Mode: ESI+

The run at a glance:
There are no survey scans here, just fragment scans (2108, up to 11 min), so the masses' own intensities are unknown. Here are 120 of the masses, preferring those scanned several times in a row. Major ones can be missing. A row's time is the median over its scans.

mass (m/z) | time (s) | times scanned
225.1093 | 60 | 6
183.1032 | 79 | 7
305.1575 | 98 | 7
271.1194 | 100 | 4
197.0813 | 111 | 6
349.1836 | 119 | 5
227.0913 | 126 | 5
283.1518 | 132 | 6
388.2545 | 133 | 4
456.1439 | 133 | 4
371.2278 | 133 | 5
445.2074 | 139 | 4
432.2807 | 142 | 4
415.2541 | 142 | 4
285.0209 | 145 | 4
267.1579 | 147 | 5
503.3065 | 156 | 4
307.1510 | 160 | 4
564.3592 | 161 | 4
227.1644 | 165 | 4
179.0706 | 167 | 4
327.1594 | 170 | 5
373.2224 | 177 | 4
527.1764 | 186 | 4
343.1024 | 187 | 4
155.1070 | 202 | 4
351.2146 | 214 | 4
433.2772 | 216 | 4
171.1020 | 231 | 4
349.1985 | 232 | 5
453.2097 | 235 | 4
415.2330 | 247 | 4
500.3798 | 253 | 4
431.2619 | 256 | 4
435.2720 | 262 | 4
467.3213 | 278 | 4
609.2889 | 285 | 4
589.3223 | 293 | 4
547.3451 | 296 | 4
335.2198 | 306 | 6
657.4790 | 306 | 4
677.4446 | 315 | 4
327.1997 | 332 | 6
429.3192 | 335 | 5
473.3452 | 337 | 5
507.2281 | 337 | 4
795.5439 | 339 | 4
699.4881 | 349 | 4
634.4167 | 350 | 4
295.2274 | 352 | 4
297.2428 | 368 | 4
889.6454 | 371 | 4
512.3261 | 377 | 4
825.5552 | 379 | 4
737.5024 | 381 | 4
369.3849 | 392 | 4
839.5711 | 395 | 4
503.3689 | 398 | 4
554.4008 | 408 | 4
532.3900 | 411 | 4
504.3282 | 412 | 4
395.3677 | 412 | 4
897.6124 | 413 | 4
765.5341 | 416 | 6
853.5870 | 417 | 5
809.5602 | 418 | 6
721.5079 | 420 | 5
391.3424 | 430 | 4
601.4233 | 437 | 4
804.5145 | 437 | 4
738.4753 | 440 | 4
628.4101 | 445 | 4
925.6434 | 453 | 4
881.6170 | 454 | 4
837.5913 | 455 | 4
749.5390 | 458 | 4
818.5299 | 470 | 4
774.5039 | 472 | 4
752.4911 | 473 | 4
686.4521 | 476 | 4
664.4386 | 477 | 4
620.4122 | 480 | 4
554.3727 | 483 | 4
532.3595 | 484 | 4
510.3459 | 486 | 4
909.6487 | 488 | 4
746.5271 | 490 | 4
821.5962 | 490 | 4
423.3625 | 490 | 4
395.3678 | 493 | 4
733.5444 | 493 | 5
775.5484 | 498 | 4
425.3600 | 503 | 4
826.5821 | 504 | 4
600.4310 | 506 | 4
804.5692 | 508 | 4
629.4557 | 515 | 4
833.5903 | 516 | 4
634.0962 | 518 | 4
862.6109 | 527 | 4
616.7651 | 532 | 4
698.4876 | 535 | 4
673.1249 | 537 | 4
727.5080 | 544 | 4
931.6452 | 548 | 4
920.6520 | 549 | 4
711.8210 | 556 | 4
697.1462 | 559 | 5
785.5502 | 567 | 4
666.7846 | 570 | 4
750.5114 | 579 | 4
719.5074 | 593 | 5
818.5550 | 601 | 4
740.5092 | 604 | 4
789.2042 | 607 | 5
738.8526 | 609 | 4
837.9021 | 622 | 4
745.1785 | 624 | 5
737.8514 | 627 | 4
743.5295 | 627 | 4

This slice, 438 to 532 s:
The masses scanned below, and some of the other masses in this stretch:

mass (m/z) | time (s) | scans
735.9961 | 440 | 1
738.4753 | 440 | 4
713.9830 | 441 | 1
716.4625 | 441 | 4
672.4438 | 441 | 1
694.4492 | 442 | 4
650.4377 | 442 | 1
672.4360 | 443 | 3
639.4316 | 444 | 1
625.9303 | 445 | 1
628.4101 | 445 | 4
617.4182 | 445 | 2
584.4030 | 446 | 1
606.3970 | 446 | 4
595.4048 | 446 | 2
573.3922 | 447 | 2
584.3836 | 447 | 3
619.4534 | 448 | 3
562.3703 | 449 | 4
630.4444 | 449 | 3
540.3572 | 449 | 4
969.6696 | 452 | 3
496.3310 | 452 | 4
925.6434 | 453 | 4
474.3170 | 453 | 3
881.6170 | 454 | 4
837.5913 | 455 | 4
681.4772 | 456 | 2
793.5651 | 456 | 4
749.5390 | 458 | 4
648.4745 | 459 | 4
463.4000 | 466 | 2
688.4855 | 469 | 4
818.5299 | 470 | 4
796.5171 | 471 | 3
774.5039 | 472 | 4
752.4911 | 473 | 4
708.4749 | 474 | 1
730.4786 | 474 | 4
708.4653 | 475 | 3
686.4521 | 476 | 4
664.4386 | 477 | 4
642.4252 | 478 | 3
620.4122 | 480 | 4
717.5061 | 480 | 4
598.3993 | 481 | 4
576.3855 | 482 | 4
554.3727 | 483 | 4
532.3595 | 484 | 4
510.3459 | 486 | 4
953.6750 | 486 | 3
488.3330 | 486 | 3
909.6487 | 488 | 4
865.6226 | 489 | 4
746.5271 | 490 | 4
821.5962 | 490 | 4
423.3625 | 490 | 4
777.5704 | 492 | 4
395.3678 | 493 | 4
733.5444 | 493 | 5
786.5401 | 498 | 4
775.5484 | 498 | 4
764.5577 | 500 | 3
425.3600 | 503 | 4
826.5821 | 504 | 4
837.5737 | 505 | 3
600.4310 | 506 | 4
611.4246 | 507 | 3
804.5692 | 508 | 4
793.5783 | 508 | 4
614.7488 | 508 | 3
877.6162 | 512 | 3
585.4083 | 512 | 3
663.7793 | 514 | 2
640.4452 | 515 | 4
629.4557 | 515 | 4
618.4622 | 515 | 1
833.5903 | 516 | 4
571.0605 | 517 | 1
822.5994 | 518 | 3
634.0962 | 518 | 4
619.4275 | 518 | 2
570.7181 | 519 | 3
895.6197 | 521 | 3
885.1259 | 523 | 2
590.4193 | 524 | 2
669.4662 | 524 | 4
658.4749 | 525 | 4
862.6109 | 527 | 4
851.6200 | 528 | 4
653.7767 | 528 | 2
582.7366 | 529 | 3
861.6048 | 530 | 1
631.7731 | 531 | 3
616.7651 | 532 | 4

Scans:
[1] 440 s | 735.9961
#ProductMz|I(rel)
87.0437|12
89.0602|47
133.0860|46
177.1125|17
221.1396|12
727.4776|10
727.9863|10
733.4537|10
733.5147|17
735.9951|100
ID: Small ions: 133.0860 C6H13O3+, 89.0602 C4H9O2+, 87.0437 C4H7O2+. Commonly read as 133.0860 (polyethylene glycol unit), 89.0602 (polyethylene glycol unit), though other structures fit.

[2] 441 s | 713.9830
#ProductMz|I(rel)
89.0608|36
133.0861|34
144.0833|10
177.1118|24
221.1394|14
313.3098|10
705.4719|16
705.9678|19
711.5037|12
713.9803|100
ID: Small ions: 133.0861 C6H13O3+. Commonly read as 133.0861 (polyethylene glycol unit), though other structures fit.

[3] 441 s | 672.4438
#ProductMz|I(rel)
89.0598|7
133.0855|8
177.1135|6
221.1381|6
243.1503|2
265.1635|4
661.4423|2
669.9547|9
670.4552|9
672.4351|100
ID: Small ions: 133.0855 C6H13O3+, 89.0598 C4H9O2+. Commonly read as 133.0855 (polyethylene glycol unit), 89.0598 (polyethylene glycol unit), though other structures fit.

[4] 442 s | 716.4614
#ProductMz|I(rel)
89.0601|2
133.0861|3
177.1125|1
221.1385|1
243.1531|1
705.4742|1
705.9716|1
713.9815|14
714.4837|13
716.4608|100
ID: Ion formula probably C34H70NO12S+. This scan alone may not settle the call.

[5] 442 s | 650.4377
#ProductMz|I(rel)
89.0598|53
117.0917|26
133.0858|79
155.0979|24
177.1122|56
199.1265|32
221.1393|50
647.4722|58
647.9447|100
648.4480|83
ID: Ion formula probably C33H65NO9P+. This scan alone may not settle the call.

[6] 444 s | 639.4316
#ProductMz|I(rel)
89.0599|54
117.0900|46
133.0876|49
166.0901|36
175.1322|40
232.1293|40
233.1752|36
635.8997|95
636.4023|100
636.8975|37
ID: Small ions: 89.0599 C4H9O2+. Commonly read as 89.0599 (polyethylene glycol unit), though other structures fit.

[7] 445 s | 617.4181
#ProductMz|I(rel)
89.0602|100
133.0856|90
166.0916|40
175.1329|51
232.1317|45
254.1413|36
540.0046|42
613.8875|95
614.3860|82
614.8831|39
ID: Small ions: 133.0856 C6H13O3+, 89.0602 C4H9O2+. Commonly read as 133.0856 (polyethylene glycol unit), 89.0602 (polyethylene glycol unit), though other structures fit.

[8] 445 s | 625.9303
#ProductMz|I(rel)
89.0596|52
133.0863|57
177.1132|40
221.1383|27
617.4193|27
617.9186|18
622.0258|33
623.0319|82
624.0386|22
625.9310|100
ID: Small ions: 133.0863 C6H13O3+, 89.0596 C4H9O2+. Commonly read as 133.0863 (polyethylene glycol unit), 89.0596 (polyethylene glycol unit), though other structures fit.

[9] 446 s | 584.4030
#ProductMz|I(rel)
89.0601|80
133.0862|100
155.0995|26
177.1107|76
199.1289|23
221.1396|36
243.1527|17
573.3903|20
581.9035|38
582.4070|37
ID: Ion formula probably C28H58NO11+. This spectrum alone may not be enough to confirm it.

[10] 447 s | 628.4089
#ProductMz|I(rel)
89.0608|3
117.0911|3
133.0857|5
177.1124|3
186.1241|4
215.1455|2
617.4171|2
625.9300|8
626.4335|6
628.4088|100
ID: Ion formula probably C30H62NO10S+. This scan alone may not settle the call.

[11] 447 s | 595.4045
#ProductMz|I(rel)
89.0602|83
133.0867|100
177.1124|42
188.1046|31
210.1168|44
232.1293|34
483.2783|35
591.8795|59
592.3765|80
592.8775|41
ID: Small ions: 89.0602 C4H9O2+. Commonly read as 89.0602 (polyethylene glycol unit), though other structures fit.

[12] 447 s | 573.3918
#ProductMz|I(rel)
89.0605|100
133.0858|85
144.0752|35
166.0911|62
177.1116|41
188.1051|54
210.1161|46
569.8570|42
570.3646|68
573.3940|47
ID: Small ions: 133.0858 C6H13O3+. Commonly read as 133.0858 (polyethylene glycol unit), though other structures fit.

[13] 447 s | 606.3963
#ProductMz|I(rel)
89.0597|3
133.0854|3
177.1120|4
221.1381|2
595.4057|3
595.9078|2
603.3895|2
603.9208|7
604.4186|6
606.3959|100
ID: Small ions: 89.0597 C4H9O2+. Commonly read as 89.0597 (polyethylene glycol unit), though other structures fit.

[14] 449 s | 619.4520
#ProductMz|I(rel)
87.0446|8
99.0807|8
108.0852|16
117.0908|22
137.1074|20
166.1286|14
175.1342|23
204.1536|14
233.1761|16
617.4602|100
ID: Small ions: 137.1074 C8H13N2+, 117.0908 C6H13O2+, 99.0807 C6H11O+, 87.0446 C4H7O2+.

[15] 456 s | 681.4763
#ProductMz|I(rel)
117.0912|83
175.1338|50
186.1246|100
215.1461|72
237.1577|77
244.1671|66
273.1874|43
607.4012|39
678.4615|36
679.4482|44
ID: Small ions: 117.0912 C6H13O2+.

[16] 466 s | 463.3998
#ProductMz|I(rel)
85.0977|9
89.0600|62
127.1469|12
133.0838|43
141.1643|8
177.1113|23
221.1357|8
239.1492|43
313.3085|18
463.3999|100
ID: Ion C26H55O6+, likely [M+H]+ of C26H54O6; structure open. This scan alone may not settle the call. (p = 0.76).
Chance of each structure for C26H54O6 [M+H]+:
28% 2-[2-[2-[2-(2-hexadecoxyethoxy)ethoxy]ethoxy]ethoxy]ethanol, CCCCCCCCCCCCCCCCOCCOCCOCCOCCOCCO
3% CCCCCCCCCCOCCOCCOCCOCCOCCOCCCCCC
69% something else

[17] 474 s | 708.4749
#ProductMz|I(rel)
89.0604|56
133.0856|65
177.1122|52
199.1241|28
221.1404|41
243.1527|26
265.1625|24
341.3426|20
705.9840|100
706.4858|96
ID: Ion formula probably C32H70NO15+.

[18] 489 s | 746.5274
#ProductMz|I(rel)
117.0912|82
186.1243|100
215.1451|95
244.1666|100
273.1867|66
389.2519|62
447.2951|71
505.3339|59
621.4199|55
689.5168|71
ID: Small ions: 117.0912 C6H13O2+.

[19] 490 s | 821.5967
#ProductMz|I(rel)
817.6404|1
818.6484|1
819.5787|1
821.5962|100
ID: Ion formula probably C42H86NaO13+. Another ion of the same compound would help confirm this.

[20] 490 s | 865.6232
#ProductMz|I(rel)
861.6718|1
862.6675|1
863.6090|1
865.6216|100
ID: Ion formula probably C44H90NaO14+. Another ion of the same compound would help confirm this.

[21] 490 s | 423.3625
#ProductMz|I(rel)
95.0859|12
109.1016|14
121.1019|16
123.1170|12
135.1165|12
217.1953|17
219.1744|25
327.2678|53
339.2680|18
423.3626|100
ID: Ion C30H47O+, likely [M+H]+ of C30H46O; structure open. (p = 0.85)

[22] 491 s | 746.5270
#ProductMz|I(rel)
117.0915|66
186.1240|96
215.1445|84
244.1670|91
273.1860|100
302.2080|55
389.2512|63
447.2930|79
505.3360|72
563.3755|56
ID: Small ions: 117.0915 C6H13O2+.

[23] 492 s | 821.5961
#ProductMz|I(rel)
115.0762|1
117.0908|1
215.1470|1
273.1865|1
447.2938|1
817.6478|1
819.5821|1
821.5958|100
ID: Ion formula probably C42H86NaO13+. Another ion of the same compound would help confirm this.

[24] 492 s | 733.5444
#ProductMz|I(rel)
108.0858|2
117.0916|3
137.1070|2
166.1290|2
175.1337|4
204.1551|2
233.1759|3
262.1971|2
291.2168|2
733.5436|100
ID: Ion formula probably C38H78NaO11+. Another ion of the same compound would help confirm this.

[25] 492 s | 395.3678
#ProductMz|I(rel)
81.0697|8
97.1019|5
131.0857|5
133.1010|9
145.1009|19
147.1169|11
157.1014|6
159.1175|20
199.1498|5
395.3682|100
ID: Fragment formulas: 159.1175 C12H15+, 147.1169 C11H15+, 145.1009 C11H13+. Ion formula probably C29H47+. (p = 0.88).
Chance of each structure:
19% Ikshusterol, CCC(CCC(C)C1CCC2C3C(O)C=C4CC(O)CCC4(C)C3CCC12C)C(C)C as [M+H-2H2O]+
4% Stigmast-4-ene-3,6-diol, CCC(CCC(C)C1CCC2C3CC(O)C4=CC(O)CCC4(C)C3CCC12C)C(C)C as [M+H-2H2O]+
4% CCC(CCC(C)C1CCC2C3C=CC4=CC=CCC4(C)C3CCC12C)C(C)C as [M+H]+
73% something else

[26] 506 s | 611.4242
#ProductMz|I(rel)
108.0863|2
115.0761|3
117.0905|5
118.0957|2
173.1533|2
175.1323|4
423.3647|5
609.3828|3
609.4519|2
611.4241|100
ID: Small ions: 173.1533 C10H21O2+.

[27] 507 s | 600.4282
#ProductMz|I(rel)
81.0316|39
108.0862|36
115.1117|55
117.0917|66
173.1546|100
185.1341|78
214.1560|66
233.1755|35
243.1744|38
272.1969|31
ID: Small ions: 115.1117 C7H15O+.

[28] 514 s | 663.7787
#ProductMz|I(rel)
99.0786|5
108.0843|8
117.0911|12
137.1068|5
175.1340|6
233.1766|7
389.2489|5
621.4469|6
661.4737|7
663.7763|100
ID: Small ions: 137.1068 C8H13N2+, 117.0911 C6H13O2+.

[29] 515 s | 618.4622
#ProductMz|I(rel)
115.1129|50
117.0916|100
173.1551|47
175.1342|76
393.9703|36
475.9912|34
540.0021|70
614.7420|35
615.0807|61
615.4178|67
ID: No annotation.

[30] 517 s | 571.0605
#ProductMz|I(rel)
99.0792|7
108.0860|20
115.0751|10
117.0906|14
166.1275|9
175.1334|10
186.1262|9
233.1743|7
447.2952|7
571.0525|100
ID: Small ions: 117.0906 C6H13O2+, 115.0751 C6H11O2+.

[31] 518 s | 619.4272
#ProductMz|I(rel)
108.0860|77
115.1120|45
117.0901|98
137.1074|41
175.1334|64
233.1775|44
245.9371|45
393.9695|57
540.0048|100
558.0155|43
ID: Small ions: 137.1074 C8H13N2+, 115.1120 C7H15O+.

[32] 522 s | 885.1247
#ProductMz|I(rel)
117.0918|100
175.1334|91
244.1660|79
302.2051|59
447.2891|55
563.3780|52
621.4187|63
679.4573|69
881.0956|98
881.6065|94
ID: Not annotated.

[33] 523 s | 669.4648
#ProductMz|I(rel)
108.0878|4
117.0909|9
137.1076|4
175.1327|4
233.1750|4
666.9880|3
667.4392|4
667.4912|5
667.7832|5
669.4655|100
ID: Small ions: 137.1076 C8H13N2+, 117.0909 C6H13O2+.

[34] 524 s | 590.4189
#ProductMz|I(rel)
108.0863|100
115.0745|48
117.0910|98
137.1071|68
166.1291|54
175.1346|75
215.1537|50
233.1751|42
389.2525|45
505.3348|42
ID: Small ions: 137.1071 C8H13N2+, 117.0910 C6H13O2+.

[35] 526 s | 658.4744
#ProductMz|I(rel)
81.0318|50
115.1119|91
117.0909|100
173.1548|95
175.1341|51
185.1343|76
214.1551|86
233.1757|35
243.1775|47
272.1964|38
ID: Small ions: 117.0909 C6H13O2+, 115.1119 C7H15O+.

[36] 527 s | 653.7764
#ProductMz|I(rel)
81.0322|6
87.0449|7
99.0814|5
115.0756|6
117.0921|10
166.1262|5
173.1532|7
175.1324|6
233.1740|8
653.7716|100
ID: Small ions: 173.1532 C10H21O2+, 115.0756 C6H11O2+.

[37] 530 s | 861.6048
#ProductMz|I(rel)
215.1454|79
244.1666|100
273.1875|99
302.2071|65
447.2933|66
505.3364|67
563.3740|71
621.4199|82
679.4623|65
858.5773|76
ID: Unassigned.

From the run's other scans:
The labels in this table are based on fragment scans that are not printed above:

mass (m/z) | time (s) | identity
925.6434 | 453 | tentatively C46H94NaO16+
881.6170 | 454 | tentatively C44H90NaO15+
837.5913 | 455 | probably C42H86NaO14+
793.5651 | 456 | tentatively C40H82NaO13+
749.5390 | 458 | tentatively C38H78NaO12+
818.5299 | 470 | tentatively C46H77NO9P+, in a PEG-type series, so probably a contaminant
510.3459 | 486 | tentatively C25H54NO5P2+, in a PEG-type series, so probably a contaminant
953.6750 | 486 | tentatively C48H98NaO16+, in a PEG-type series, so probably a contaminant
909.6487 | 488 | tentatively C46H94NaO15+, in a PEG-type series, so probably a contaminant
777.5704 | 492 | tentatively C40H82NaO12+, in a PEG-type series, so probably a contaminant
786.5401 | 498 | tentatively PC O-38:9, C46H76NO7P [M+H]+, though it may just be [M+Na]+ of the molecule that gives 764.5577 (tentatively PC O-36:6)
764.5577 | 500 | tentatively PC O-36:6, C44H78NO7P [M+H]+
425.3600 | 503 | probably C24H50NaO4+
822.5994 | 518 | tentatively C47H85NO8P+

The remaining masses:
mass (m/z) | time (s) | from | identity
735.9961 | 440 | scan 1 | no label
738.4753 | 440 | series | likely an ethoxylated polymer, one of a series 44.026 Da apart in neutral mass
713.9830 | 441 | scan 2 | no label
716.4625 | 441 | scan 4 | tentatively C34H70NO12S+, in a PEG-type series, so probably a contaminant
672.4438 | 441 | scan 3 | no label
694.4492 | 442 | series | likely an ethoxylated polymer, one of a series 44.026 Da apart in neutral mass
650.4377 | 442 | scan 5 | tentatively C33H65NO9P+
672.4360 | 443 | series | likely an ethoxylated polymer, one of a series 44.026 Da apart in neutral mass
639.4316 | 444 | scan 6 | no label
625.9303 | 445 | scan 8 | no label
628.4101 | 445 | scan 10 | tentatively C30H62NO10S+, in a PEG-type series, so probably a contaminant
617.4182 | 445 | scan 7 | no label
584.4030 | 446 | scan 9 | tentatively C28H58NO11+
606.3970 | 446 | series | likely an ethoxylated polymer, one of a series 44.026 Da apart in neutral mass
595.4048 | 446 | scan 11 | no label
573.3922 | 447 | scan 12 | no label
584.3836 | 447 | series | likely an ethoxylated polymer, one of a series 44.026 Da apart in neutral mass
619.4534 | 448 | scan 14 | no label
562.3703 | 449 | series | likely an ethoxylated polymer, one of a series 44.026 Da apart in neutral mass
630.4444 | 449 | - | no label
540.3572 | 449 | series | likely an ethoxylated polymer, one of a series 44.026 Da apart in neutral mass
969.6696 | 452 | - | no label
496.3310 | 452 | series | likely an ethoxylated polymer, one of a series 44.026 Da apart in neutral mass
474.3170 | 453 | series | likely an ethoxylated polymer, one of a series 44.026 Da apart in neutral mass
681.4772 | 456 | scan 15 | no label
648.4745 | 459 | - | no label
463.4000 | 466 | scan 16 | probably C26H54O6 [M+H]+
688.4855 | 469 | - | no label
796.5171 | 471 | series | likely an ethoxylated polymer, one of a series 44.026 Da apart in neutral mass
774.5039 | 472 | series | likely an ethoxylated polymer, one of a series 44.026 Da apart in neutral mass
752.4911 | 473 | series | likely an ethoxylated polymer, one of a series 44.026 Da apart in neutral mass
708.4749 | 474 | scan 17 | tentatively C32H70NO15+
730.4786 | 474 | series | likely an ethoxylated polymer, one of a series 44.026 Da apart in neutral mass
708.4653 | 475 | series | likely an ethoxylated polymer, one of a series 44.026 Da apart in neutral mass
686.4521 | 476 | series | likely an ethoxylated polymer, one of a series 44.026 Da apart in neutral mass
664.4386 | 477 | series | likely an ethoxylated polymer, one of a series 44.026 Da apart in neutral mass
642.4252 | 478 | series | likely an ethoxylated polymer, one of a series 44.026 Da apart in neutral mass
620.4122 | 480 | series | likely an ethoxylated polymer, one of a series 44.026 Da apart in neutral mass
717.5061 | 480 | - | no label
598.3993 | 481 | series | likely an ethoxylated polymer, one of a series 44.026 Da apart in neutral mass
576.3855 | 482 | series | likely an ethoxylated polymer, one of a series 44.026 Da apart in neutral mass
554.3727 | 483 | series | likely an ethoxylated polymer, one of a series 44.026 Da apart in neutral mass
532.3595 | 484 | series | likely an ethoxylated polymer, one of a series 44.026 Da apart in neutral mass
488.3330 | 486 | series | likely an ethoxylated polymer, one of a series 44.026 Da apart in neutral mass
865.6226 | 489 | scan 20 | tentatively C44H90NaO14+, in a PEG-type series, so probably a contaminant
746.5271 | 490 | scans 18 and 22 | no label
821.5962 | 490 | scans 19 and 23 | tentatively C42H86NaO13+, in a PEG-type series, so probably a contaminant
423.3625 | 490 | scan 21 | probably C30H46O [M+H]+
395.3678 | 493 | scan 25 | tentatively C29H47+
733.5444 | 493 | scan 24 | tentatively C38H78NaO11+, in a PEG-type series, so probably a contaminant
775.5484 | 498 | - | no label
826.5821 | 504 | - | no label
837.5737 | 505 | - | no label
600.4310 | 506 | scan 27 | no label
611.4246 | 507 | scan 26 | no label
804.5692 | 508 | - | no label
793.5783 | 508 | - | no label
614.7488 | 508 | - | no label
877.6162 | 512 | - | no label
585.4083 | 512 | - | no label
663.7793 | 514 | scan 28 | no label
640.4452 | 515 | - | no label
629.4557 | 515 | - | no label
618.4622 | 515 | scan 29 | no label
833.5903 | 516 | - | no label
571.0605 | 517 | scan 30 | no label
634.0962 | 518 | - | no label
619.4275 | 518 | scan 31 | no label
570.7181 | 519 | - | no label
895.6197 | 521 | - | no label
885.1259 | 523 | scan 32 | no label
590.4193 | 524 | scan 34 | no label
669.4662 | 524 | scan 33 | no label
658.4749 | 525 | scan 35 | no label
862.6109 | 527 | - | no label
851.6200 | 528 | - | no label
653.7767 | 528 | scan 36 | no label
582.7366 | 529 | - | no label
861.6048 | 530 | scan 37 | no label
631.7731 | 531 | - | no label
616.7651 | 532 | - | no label